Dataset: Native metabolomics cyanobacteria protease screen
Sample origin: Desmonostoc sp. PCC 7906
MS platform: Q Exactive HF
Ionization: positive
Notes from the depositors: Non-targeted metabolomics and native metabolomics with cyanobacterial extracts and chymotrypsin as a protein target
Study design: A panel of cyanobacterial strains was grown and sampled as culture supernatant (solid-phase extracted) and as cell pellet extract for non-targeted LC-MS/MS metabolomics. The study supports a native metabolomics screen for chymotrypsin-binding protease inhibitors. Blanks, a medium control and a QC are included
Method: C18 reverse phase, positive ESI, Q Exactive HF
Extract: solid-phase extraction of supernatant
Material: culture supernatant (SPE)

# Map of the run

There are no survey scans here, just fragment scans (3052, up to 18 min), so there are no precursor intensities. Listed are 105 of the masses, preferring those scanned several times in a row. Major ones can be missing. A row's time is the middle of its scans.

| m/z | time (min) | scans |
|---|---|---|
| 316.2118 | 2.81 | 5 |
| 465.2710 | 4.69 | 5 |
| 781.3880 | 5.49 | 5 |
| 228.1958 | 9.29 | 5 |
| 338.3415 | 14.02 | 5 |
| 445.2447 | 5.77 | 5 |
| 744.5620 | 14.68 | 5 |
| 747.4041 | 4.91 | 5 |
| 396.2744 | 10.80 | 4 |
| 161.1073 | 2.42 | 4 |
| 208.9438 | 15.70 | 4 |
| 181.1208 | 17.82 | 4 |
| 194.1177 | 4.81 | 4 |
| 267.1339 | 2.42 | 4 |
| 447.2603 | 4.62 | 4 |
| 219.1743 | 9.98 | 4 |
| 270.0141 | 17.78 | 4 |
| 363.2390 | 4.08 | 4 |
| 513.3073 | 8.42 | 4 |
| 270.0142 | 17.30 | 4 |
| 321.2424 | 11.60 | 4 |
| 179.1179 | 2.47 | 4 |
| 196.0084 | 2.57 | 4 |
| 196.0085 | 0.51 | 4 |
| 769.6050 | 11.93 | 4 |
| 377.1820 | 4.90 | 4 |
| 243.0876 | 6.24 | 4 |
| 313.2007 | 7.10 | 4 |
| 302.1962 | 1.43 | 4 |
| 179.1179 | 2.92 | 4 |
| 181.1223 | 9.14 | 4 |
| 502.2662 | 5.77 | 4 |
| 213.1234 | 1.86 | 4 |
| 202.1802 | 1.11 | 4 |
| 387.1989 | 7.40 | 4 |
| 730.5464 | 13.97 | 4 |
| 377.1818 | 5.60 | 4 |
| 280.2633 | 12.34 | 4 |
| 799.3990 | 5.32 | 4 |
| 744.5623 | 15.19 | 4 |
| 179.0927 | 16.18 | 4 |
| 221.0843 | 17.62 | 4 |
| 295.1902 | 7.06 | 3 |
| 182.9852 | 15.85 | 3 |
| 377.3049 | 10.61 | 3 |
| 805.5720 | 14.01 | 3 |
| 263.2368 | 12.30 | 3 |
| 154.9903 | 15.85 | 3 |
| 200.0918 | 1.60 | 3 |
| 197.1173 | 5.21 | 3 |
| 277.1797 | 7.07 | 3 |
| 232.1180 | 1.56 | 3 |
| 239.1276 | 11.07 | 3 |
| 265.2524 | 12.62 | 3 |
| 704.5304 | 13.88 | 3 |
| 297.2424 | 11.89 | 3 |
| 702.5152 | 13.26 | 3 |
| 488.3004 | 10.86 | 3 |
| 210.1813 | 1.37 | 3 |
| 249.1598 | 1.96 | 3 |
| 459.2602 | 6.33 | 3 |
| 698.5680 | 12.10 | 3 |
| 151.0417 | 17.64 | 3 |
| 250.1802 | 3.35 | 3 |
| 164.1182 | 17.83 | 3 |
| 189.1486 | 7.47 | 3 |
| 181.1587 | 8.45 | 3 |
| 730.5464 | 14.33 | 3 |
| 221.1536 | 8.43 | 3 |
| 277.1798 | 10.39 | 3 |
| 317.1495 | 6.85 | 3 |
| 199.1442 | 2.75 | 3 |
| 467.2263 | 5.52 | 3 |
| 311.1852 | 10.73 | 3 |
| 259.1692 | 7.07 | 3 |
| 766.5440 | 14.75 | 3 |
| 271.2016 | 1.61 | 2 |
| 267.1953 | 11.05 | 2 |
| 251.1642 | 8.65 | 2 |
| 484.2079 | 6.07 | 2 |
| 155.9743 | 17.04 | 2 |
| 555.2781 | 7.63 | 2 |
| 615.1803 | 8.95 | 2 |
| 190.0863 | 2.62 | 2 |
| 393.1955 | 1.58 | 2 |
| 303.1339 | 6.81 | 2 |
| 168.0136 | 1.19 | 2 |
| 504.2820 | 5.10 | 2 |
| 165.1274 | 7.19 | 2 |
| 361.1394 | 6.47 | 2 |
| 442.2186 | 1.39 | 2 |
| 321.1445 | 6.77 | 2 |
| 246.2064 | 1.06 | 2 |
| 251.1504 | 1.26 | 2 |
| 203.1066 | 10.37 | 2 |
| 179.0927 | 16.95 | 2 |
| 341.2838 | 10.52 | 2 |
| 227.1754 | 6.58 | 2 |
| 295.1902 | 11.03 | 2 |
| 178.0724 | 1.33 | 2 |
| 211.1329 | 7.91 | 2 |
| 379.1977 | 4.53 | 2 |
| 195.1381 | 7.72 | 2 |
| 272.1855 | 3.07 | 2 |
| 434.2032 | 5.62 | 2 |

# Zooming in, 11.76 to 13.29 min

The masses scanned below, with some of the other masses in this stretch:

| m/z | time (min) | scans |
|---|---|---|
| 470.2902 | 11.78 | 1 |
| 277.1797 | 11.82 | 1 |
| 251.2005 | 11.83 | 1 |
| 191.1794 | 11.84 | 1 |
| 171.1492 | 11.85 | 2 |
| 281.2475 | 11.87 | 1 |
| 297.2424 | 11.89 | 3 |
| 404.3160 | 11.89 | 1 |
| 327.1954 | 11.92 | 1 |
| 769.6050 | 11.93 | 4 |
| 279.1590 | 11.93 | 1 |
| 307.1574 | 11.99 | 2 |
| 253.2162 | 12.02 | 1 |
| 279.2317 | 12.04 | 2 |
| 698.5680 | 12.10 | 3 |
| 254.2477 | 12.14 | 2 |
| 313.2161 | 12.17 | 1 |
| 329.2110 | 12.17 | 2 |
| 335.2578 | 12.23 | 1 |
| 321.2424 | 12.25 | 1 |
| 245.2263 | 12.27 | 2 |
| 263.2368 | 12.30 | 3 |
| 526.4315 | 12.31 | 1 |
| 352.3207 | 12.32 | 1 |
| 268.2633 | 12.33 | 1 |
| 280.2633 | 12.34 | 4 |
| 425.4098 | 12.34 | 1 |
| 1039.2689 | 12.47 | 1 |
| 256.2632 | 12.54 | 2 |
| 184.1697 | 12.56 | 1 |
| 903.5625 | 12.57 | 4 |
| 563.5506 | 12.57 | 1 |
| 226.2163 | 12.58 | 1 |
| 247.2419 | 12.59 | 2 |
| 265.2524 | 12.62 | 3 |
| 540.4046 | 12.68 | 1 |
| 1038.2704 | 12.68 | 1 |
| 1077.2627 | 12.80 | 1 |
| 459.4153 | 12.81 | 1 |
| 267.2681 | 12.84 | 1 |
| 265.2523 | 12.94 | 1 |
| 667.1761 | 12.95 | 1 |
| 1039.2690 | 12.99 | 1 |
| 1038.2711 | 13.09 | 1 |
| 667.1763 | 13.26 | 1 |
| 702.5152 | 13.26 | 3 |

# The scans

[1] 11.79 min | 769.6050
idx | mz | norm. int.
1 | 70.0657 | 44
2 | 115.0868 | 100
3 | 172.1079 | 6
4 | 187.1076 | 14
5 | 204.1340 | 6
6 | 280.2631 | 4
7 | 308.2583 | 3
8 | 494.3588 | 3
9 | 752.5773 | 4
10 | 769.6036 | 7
By mass alone: 172.1079 C7H14N3O2+, 115.0868 C5H11N2O+, 70.0657 C4H8N+. Commonly read as 70.0657 (proline immonium), though other structures fit. Formula: undetermined. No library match.

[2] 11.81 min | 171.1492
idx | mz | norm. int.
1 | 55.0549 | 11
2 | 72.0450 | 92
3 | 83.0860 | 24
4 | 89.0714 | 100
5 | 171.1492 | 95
C9H19N2O+; most likely C9H18N2O as [M+H]+. No structure assigned. (p = 0.91).
Assigned peaks: 55.0549 C4H7+; 72.0450 C3H6NO+ (C6H13N lost); 83.0860 C6H11+ (C3H8N2O lost); 89.0714 C3H9N2O+ (C6H10 lost); 171.1492 C9H19N2O+ precursor
Candidates for C9H18N2O [M+H]+, with the chance of each: 3-Cyclohexyl-1,1-dimethylurea, CN(C)C(=O)NC1CCCCC1 28%; not listed 72%

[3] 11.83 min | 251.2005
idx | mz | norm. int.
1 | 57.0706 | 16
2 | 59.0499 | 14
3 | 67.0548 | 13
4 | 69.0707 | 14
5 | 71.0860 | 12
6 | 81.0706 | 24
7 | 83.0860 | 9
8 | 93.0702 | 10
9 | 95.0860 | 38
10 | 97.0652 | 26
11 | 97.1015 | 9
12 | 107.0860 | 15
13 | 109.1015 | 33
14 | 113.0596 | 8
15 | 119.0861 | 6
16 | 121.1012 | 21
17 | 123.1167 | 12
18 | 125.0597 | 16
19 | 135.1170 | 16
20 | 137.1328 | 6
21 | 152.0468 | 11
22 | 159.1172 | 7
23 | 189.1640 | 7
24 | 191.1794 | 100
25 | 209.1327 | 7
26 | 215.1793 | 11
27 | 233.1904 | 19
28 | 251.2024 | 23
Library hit: Sclareolide; C16H26O2; [M+H]+; CC1(C)CCCC2(C)C1CCC1(C)OC(=O)CC12.
Assigned peaks: 57.0706 C4H9+; 59.0499 C3H7O+; 67.0548 C5H7+; 69.0707 C5H9+; 81.0706 C6H9+; 83.0860 C6H11+; 93.0702 C7H9+; 95.0860 C7H11+; 97.0652 C6H9O+; 97.1015 C7H13+; 107.0860 C8H11+; 109.1015 C8H13+; 119.0861 C9H11+; 121.1012 C9H13+; 123.1167 C9H15+; 135.1170 C10H15+; 137.1328 C10H17+; 189.1640 C14H21+ (C2H6O2 lost); 191.1794 C14H23+ (C2H4O2 lost); 215.1793 C16H23+ (2 H2O lost); 233.1904 C16H25O+ (H2O lost); 251.2024 C16H27O2+ precursor

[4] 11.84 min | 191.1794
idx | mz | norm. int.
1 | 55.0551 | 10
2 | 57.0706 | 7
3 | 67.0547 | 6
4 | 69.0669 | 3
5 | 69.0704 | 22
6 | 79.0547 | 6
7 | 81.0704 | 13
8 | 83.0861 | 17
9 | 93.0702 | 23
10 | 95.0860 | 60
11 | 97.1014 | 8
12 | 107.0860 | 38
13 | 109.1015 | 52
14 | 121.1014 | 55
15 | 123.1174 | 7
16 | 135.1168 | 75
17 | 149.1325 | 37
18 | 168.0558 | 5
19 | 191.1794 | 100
Composition C14H23+; not identified further. (p = 1.00).
Assigned peaks: 55.0551 C4H7+; 57.0706 C4H9+; 67.0547 C5H7+; 69.0704 C5H9+; 79.0547 C6H7+; 81.0704 C6H9+; 83.0861 C6H11+; 93.0702 C7H9+ (C7H14 lost); 95.0860 C7H11+ (C7H12 lost); 97.1014 C7H13+ (C7H10 lost); 107.0860 C8H11+ (C6H12 lost); 109.1015 C8H13+ (C6H10 lost); 121.1014 C9H13+ (C5H10 lost); 123.1174 C9H15+ (C5H8 lost); 135.1168 C10H15+ (C4H8 lost); 149.1325 C11H17+ (C3H6 lost); 191.1794 C14H23+ precursor

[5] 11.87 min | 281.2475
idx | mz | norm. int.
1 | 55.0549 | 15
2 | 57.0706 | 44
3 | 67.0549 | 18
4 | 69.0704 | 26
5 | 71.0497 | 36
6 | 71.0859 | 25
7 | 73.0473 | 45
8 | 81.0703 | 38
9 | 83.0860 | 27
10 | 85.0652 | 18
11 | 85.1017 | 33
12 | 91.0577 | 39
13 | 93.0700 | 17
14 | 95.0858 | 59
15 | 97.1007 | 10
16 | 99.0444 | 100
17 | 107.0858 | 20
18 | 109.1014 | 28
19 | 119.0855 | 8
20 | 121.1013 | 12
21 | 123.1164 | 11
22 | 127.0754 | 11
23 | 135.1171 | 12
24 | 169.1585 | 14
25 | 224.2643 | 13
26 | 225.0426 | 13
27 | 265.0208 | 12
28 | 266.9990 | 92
Composition C18H33O2+; not identified further. (p = 1.00).
Assigned peaks: 55.0549 C4H7+; 57.0706 C4H9+; 67.0549 C5H7+; 69.0704 C5H9+; 71.0497 C4H7O+; 71.0859 C5H11+; 81.0703 C6H9+; 83.0860 C6H11+; 85.0652 C5H9O+; 85.1017 C6H13+; 93.0700 C7H9+; 95.0858 C7H11+; 97.1007 C7H13+; 99.0444 C5H7O2+; 107.0858 C8H11+; 109.1014 C8H13+; 119.0855 C9H11+; 121.1013 C9H13+; 123.1164 C9H15+; 127.0754 C7H11O2+; 135.1171 C10H15+; 169.1585 C11H21O+

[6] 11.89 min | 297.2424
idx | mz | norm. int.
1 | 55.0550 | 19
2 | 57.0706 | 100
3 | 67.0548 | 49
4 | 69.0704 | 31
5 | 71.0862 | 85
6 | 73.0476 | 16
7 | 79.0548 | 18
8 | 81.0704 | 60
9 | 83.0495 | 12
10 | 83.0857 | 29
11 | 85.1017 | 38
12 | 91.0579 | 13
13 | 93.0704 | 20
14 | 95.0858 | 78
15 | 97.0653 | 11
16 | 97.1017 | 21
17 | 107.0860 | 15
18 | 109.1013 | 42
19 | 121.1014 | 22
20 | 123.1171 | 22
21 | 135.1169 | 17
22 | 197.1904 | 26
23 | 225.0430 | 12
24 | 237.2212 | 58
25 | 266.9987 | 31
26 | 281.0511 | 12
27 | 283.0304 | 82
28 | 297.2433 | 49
Composition C18H33O3+; not identified further. (p = 1.00).
Assigned peaks: 55.0550 C4H7+; 57.0706 C4H9+; 67.0548 C5H7+; 69.0704 C5H9+; 71.0862 C5H11+; 79.0548 C6H7+; 81.0704 C6H9+; 83.0495 C5H7O+; 83.0857 C6H11+; 85.1017 C6H13+; 93.0704 C7H9+; 95.0858 C7H11+; 97.0653 C6H9O+; 97.1017 C7H13+; 107.0860 C8H11+; 109.1013 C8H13+; 121.1014 C9H13+; 123.1171 C9H15+; 135.1169 C10H15+; 197.1904 C13H25O+; 237.2212 C16H29O+ (C2H4O2 lost); 297.2433 C18H33O3+ precursor

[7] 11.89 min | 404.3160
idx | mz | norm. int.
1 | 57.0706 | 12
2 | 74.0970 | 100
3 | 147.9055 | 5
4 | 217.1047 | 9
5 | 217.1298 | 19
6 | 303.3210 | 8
Composition C25H42NO3+; not identified further. (p = 0.97).
Assigned peaks: 57.0706 C4H9+; 74.0970 C4H12N+

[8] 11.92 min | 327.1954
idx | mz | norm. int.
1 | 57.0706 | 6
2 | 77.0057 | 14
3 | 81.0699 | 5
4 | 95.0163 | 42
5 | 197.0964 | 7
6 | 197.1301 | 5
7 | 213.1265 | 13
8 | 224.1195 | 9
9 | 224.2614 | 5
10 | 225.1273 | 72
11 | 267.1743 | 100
Composition C21H27O3+; not identified further. (p = 1.00).
Assigned peaks: 57.0706 C4H9+; 81.0699 C6H9+; 197.0964 C14H13O+; 225.1273 C16H17O+; 267.1743 C19H23O+ (C2H4O2 lost)
Candidates, with the chance of each: COC(=O)C1(C)CCCC2(C)C1=CC(=O)c1cc(C(C)C)ccc12 as [M+H]+ 44%; COC(=O)C1(C)CCCC2(C)c3ccc(C(C)C)cc3C(=O)C(O)C12 as [M+H-H2O]+ 16%; not listed 40%

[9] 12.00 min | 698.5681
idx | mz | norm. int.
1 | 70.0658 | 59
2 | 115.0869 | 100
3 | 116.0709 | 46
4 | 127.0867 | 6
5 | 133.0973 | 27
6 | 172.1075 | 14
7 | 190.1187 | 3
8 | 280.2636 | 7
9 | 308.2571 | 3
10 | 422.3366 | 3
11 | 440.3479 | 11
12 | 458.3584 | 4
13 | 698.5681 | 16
C39H76N3O7+; most likely C39H75N3O7 as [M+H]+. No structure assigned. (p = 0.92).
Assigned peaks: 70.0658 C4H8N+; 115.0869 C5H11N2O+; 116.0709 C5H10NO2+; 127.0867 C6H11N2O+; 133.0973 C5H13N2O2+; 172.1075 C7H14N3O2+; 280.2636 C18H34NO+; 698.5681 C39H76N3O7+ precursor
Candidates for C39H75N3O7 [M+H]+, with the chance of each: CC(C)CCCCCCCCCCCC(CC(=O)NCC(=O)NC(CCCN)C(=O)O)OC(=O)CC(O)CCCCCCCCCC(C)C (in silico) 20%; CC(C)CCCCCCCCCCCC(CC(=O)NCC(=O)NC(CCCN)C(=O)O)OC(=O)C(O)CCCCCCCCCCC(C)C 8%; not listed 72%

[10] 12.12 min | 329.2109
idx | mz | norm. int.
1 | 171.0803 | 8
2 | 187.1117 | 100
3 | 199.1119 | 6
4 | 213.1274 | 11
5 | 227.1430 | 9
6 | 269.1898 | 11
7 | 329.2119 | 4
Composition C21H29O3+; not identified further. (p = 1.00).
Assigned peaks: 171.0803 C12H11O+; 187.1117 C13H15O+; 199.1119 C14H15O+; 213.1274 C15H17O+; 227.1430 C16H19O+; 269.1898 C19H25O+ (C2H4O2 lost); 329.2119 C21H29O3+ precursor

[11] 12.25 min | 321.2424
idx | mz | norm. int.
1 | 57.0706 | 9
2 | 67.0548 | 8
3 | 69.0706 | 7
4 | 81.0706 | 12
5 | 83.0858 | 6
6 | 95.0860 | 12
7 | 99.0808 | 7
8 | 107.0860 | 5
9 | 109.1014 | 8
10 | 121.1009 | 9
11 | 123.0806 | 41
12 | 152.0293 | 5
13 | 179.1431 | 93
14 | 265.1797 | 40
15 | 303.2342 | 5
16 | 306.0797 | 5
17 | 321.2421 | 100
Composition C20H33O3+; not identified further. (p = 1.00).
Assigned peaks: 57.0706 C4H9+; 67.0548 C5H7+; 69.0706 C5H9+; 81.0706 C6H9+; 83.0858 C6H11+; 95.0860 C7H11+; 99.0808 C6H11O+; 107.0860 C8H11+; 109.1014 C8H13+; 121.1009 C9H13+; 123.0806 C8H11O+; 179.1431 C12H19O+; 265.1797 C16H25O3+ (C4H8 lost); 321.2421 C20H33O3+ precursor

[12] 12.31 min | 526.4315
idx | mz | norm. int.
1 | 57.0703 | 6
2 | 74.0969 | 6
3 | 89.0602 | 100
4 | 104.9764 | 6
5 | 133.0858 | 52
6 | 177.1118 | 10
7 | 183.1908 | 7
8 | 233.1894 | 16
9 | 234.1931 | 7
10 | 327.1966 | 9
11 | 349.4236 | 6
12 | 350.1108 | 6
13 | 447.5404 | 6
C27H60NO8+; most likely C27H56O8 as [M+NH4]+. No structure assigned. (p = 0.94).
Assigned peaks: 57.0703 C4H9+
Candidates for C27H56O8 [M+NH4]+, with the chance of each: CCCCCCCCCCCCCOCCOCCOCCOCCOCCOCCOCCO 19%; CCCCCCCCCCCC(C)OCCOCCOCCOCCOCCOCCOCCO (in silico) 10%; not listed 71%

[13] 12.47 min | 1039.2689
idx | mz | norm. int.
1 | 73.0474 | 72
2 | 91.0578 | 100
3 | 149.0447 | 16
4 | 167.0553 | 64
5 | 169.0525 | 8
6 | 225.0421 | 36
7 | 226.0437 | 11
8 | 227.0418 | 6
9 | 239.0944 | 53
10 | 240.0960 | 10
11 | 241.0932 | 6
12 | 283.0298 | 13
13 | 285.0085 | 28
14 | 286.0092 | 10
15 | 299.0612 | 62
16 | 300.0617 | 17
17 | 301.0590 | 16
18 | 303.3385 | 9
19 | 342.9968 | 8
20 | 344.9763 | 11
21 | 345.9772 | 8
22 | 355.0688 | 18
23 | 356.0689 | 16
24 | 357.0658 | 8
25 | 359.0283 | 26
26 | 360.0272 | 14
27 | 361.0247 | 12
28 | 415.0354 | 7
Reads as siloxane background ion. (p = 0.95)

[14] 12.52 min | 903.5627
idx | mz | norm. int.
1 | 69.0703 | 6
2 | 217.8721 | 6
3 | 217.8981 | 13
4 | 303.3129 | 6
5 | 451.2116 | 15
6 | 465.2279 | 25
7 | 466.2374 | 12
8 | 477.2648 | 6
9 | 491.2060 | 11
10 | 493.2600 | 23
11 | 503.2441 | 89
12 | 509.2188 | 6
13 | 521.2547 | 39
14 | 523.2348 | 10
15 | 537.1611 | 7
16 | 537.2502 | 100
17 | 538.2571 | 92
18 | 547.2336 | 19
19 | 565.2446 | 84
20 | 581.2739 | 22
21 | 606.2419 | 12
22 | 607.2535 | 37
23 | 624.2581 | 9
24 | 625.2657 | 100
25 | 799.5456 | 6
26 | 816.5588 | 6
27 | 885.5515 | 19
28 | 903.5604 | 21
Tentatively C=Cc1c(C)c2cc3nc(c4c5nc(cc6[nH]c(cc1[nH]2)c(C)c6CC)C(C)=C5C(=O)OC4(O)C(=O)OC)C(CCC(=O)OCC=C(C)CCCC(C)CCCC(C)CCCC(C)C)C3C or a related isomer (C55H74N4O7, [M+H]+). (p = 0.60). Likely class: Tetrapyrroles and derivatives.
Assigned peaks: 69.0703 C5H9+; 303.3129 C16H39N4O+; 465.2279 C28H33O6+; 491.2060 C27H29N3O6+•; 509.2188 C30H29N4O4+; 523.2348 C31H31N4O4+; 537.2502 C32H33N4O4+; 538.2571 C29H36N3O7+; 547.2336 C30H33N3O7+•; 565.2446 C33H33N4O5+; 625.2657 C35H37N4O7+; 816.5588 C54H74NO5+ (CHN3O2 lost); 903.5604 C55H75N4O7+ precursor

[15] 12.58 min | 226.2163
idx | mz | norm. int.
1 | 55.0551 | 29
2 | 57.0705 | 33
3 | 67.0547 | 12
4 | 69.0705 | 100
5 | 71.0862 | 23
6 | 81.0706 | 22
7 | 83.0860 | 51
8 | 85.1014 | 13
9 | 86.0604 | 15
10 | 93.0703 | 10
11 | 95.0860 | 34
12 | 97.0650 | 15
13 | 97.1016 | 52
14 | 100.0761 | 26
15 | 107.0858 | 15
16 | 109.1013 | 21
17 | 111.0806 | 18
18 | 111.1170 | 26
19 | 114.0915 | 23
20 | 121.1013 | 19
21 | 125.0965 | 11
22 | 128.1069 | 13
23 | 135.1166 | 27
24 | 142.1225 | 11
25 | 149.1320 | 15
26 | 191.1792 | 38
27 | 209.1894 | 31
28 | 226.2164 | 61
Composition C14H28NO+; not identified further. (p = 1.00).
Assigned peaks: 55.0551 C4H7+; 57.0705 C4H9+; 67.0547 C5H7+; 69.0705 C5H9+; 71.0862 C5H11+; 81.0706 C6H9+; 83.0860 C6H11+; 85.1014 C6H13+; 86.0604 C4H8NO+; 93.0703 C7H9+; 95.0860 C7H11+; 97.0650 C6H9O+; 97.1016 C7H13+; 100.0761 C5H10NO+; 107.0858 C8H11+; 109.1013 C8H13+; 111.0806 C7H11O+; 111.1170 C8H15+; 114.0915 C6H12NO+; 121.1013 C9H13+; 125.0965 C8H13O+; 128.1069 C7H14NO+ (C7H14 lost); 142.1225 C8H16NO+ (C6H12 lost); 149.1320 C11H17+; 191.1792 C14H23+ (H2O + NH3 lost); 226.2164 C14H28NO+ precursor

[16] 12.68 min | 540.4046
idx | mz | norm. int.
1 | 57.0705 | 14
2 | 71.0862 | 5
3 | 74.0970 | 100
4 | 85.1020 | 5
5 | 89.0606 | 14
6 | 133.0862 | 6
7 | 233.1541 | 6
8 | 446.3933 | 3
Composition C34H54NO4+; not identified further. (p = 0.93).
Assigned peaks: 57.0705 C4H9+; 71.0862 C5H11+; 74.0970 C4H12N+; 85.1020 C6H13+; 233.1541 C15H21O2+

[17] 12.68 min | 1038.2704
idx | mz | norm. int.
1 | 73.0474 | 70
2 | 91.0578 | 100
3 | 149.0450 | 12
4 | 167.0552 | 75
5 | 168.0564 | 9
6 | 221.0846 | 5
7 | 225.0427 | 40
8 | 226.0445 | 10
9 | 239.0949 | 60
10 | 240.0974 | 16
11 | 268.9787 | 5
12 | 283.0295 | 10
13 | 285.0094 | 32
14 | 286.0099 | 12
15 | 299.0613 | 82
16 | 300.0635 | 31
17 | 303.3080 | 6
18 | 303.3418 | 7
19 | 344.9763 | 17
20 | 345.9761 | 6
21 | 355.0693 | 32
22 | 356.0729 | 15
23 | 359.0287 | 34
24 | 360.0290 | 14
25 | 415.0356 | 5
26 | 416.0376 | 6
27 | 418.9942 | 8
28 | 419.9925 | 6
Reads as siloxane background ion. (p = 0.95)

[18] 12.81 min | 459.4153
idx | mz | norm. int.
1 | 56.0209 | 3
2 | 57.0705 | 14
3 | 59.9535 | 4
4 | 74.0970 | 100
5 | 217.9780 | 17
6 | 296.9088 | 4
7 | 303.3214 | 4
By mass alone: 74.0970 C4H12N+, 57.0705 C4H9+. Formula candidates: C26H55N2O4+ 0.30. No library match.

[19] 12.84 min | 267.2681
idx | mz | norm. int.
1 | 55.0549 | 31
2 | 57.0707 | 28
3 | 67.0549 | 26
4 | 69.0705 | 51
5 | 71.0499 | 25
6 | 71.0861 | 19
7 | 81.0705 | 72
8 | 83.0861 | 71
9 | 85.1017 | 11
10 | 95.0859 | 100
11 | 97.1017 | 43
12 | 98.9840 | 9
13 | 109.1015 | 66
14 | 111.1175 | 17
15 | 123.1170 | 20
Tentatively the lipid FOH 18:2 (C18H34O, [M+H]+). (p = 0.53).
Assigned peaks: 55.0549 C4H7+; 57.0707 C4H9+; 67.0549 C5H7+; 69.0705 C5H9+; 71.0499 C4H7O+; 71.0861 C5H11+; 81.0705 C6H9+; 83.0861 C6H11+; 85.1017 C6H13+; 95.0859 C7H11+; 97.1017 C7H13+; 109.1015 C8H13+; 111.1175 C8H15+; 123.1170 C9H15+

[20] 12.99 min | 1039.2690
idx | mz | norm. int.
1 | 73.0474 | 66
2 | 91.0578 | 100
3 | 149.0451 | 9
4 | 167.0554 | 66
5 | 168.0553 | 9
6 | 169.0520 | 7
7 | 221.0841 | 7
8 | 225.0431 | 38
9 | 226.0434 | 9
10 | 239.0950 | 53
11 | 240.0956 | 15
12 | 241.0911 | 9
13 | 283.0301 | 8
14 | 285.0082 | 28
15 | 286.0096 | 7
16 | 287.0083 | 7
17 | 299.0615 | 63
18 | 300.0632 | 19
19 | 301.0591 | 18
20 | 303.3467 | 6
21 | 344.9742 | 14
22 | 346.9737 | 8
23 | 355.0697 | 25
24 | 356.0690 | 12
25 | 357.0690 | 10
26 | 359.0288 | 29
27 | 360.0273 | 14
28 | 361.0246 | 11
Reads as siloxane background ion. (p = 0.95)

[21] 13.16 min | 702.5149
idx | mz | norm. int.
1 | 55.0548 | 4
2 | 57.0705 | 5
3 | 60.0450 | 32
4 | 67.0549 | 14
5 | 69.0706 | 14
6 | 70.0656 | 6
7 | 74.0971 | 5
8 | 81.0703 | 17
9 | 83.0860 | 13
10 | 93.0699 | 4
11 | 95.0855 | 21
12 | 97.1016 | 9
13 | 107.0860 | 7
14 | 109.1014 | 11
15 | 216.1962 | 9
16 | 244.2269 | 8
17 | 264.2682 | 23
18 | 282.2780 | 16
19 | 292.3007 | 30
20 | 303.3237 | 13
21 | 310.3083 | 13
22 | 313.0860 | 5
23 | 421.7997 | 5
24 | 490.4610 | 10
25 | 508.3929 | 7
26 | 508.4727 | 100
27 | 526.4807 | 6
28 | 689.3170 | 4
By mass alone: 109.1014 C8H13+, 107.0860 C8H11+, 97.1016 C7H13+, 95.0855 C7H11+, 83.0860 C6H11+, 81.0703 C6H9+, 74.0971 C4H12N+, 70.0656 C4H8N+, 67.0549 C5H7+, 60.0450 C2H6NO+, 57.0705 C4H9+. Formula: undetermined. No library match.

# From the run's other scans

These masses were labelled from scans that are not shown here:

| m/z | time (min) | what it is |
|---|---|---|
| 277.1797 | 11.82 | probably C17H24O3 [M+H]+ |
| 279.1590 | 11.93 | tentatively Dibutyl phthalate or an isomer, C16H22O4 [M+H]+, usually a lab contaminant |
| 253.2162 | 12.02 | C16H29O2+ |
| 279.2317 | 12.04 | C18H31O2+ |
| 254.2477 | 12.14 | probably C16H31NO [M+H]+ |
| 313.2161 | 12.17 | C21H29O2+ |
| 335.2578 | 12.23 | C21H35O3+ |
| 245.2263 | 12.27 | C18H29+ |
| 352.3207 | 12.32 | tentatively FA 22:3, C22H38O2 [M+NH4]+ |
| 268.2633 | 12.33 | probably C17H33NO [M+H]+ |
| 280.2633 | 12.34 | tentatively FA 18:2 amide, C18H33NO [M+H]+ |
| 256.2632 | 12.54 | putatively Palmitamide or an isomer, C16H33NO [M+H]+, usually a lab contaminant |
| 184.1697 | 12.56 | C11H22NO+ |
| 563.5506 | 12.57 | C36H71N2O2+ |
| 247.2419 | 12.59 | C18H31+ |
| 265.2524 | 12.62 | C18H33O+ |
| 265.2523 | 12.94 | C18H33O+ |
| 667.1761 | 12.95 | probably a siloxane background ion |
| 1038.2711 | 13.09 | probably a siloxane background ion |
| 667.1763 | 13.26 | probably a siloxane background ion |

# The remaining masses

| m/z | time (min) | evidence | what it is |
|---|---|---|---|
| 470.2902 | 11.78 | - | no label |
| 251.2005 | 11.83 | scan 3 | putatively Sclareolide, C16H26O2 [M+H]+ |
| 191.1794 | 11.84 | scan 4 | C14H23+ |
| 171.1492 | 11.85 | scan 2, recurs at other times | probably C9H18N2O [M+H]+ (perhaps background, or a peak's tail) |
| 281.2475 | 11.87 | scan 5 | C18H33O2+ |
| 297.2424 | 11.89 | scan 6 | C18H33O3+ |
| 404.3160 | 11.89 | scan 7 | C25H42NO3+ |
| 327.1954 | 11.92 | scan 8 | C21H27O3+ |
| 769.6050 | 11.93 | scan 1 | no label |
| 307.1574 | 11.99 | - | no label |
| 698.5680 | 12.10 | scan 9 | probably C39H75N3O7 [M+H]+ |
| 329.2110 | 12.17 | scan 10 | C21H29O3+ |
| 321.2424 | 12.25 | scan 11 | C20H33O3+ |
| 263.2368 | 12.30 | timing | probably [M+H-NH3]+ of the molecule that gives 280.2633 (tentatively FA 18:2 amide) |
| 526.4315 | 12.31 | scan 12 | probably C27H56O8 [M+NH4]+ |
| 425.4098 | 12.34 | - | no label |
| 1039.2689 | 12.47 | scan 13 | probably a siloxane background ion |
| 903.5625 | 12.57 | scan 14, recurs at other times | tentatively C=Cc1c(C)c2cc3nc(c4c5nc(cc6[nH]c(cc1[nH]2)c(C)c6CC)C(C)=C5C(=O)OC4(O)C(=O)OC)C(CCC(=O)OCC=C(C)CCCC(C)CCCC(C)CCCC(C)C)C3C or an isomer, C55H74N4O7 [M+H]+ (perhaps background, or a peak's tail) |
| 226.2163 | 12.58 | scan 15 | C14H28NO+ |
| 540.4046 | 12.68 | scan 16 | C34H54NO4+ |
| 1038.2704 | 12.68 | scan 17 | probably a siloxane background ion |
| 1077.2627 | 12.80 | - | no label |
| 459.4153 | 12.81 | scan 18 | no label |
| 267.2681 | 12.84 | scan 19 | tentatively FOH 18:2, C18H34O [M+H]+ |
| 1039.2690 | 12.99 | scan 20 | probably a siloxane background ion |
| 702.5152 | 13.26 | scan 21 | no label |

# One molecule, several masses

- At 12.34 min, 2 masses probably come from one molecule, tentatively FA 18:2 amide (C18H33NO): 280.2633 [M+H]+ and 263.2368 [M+H-NH3]+.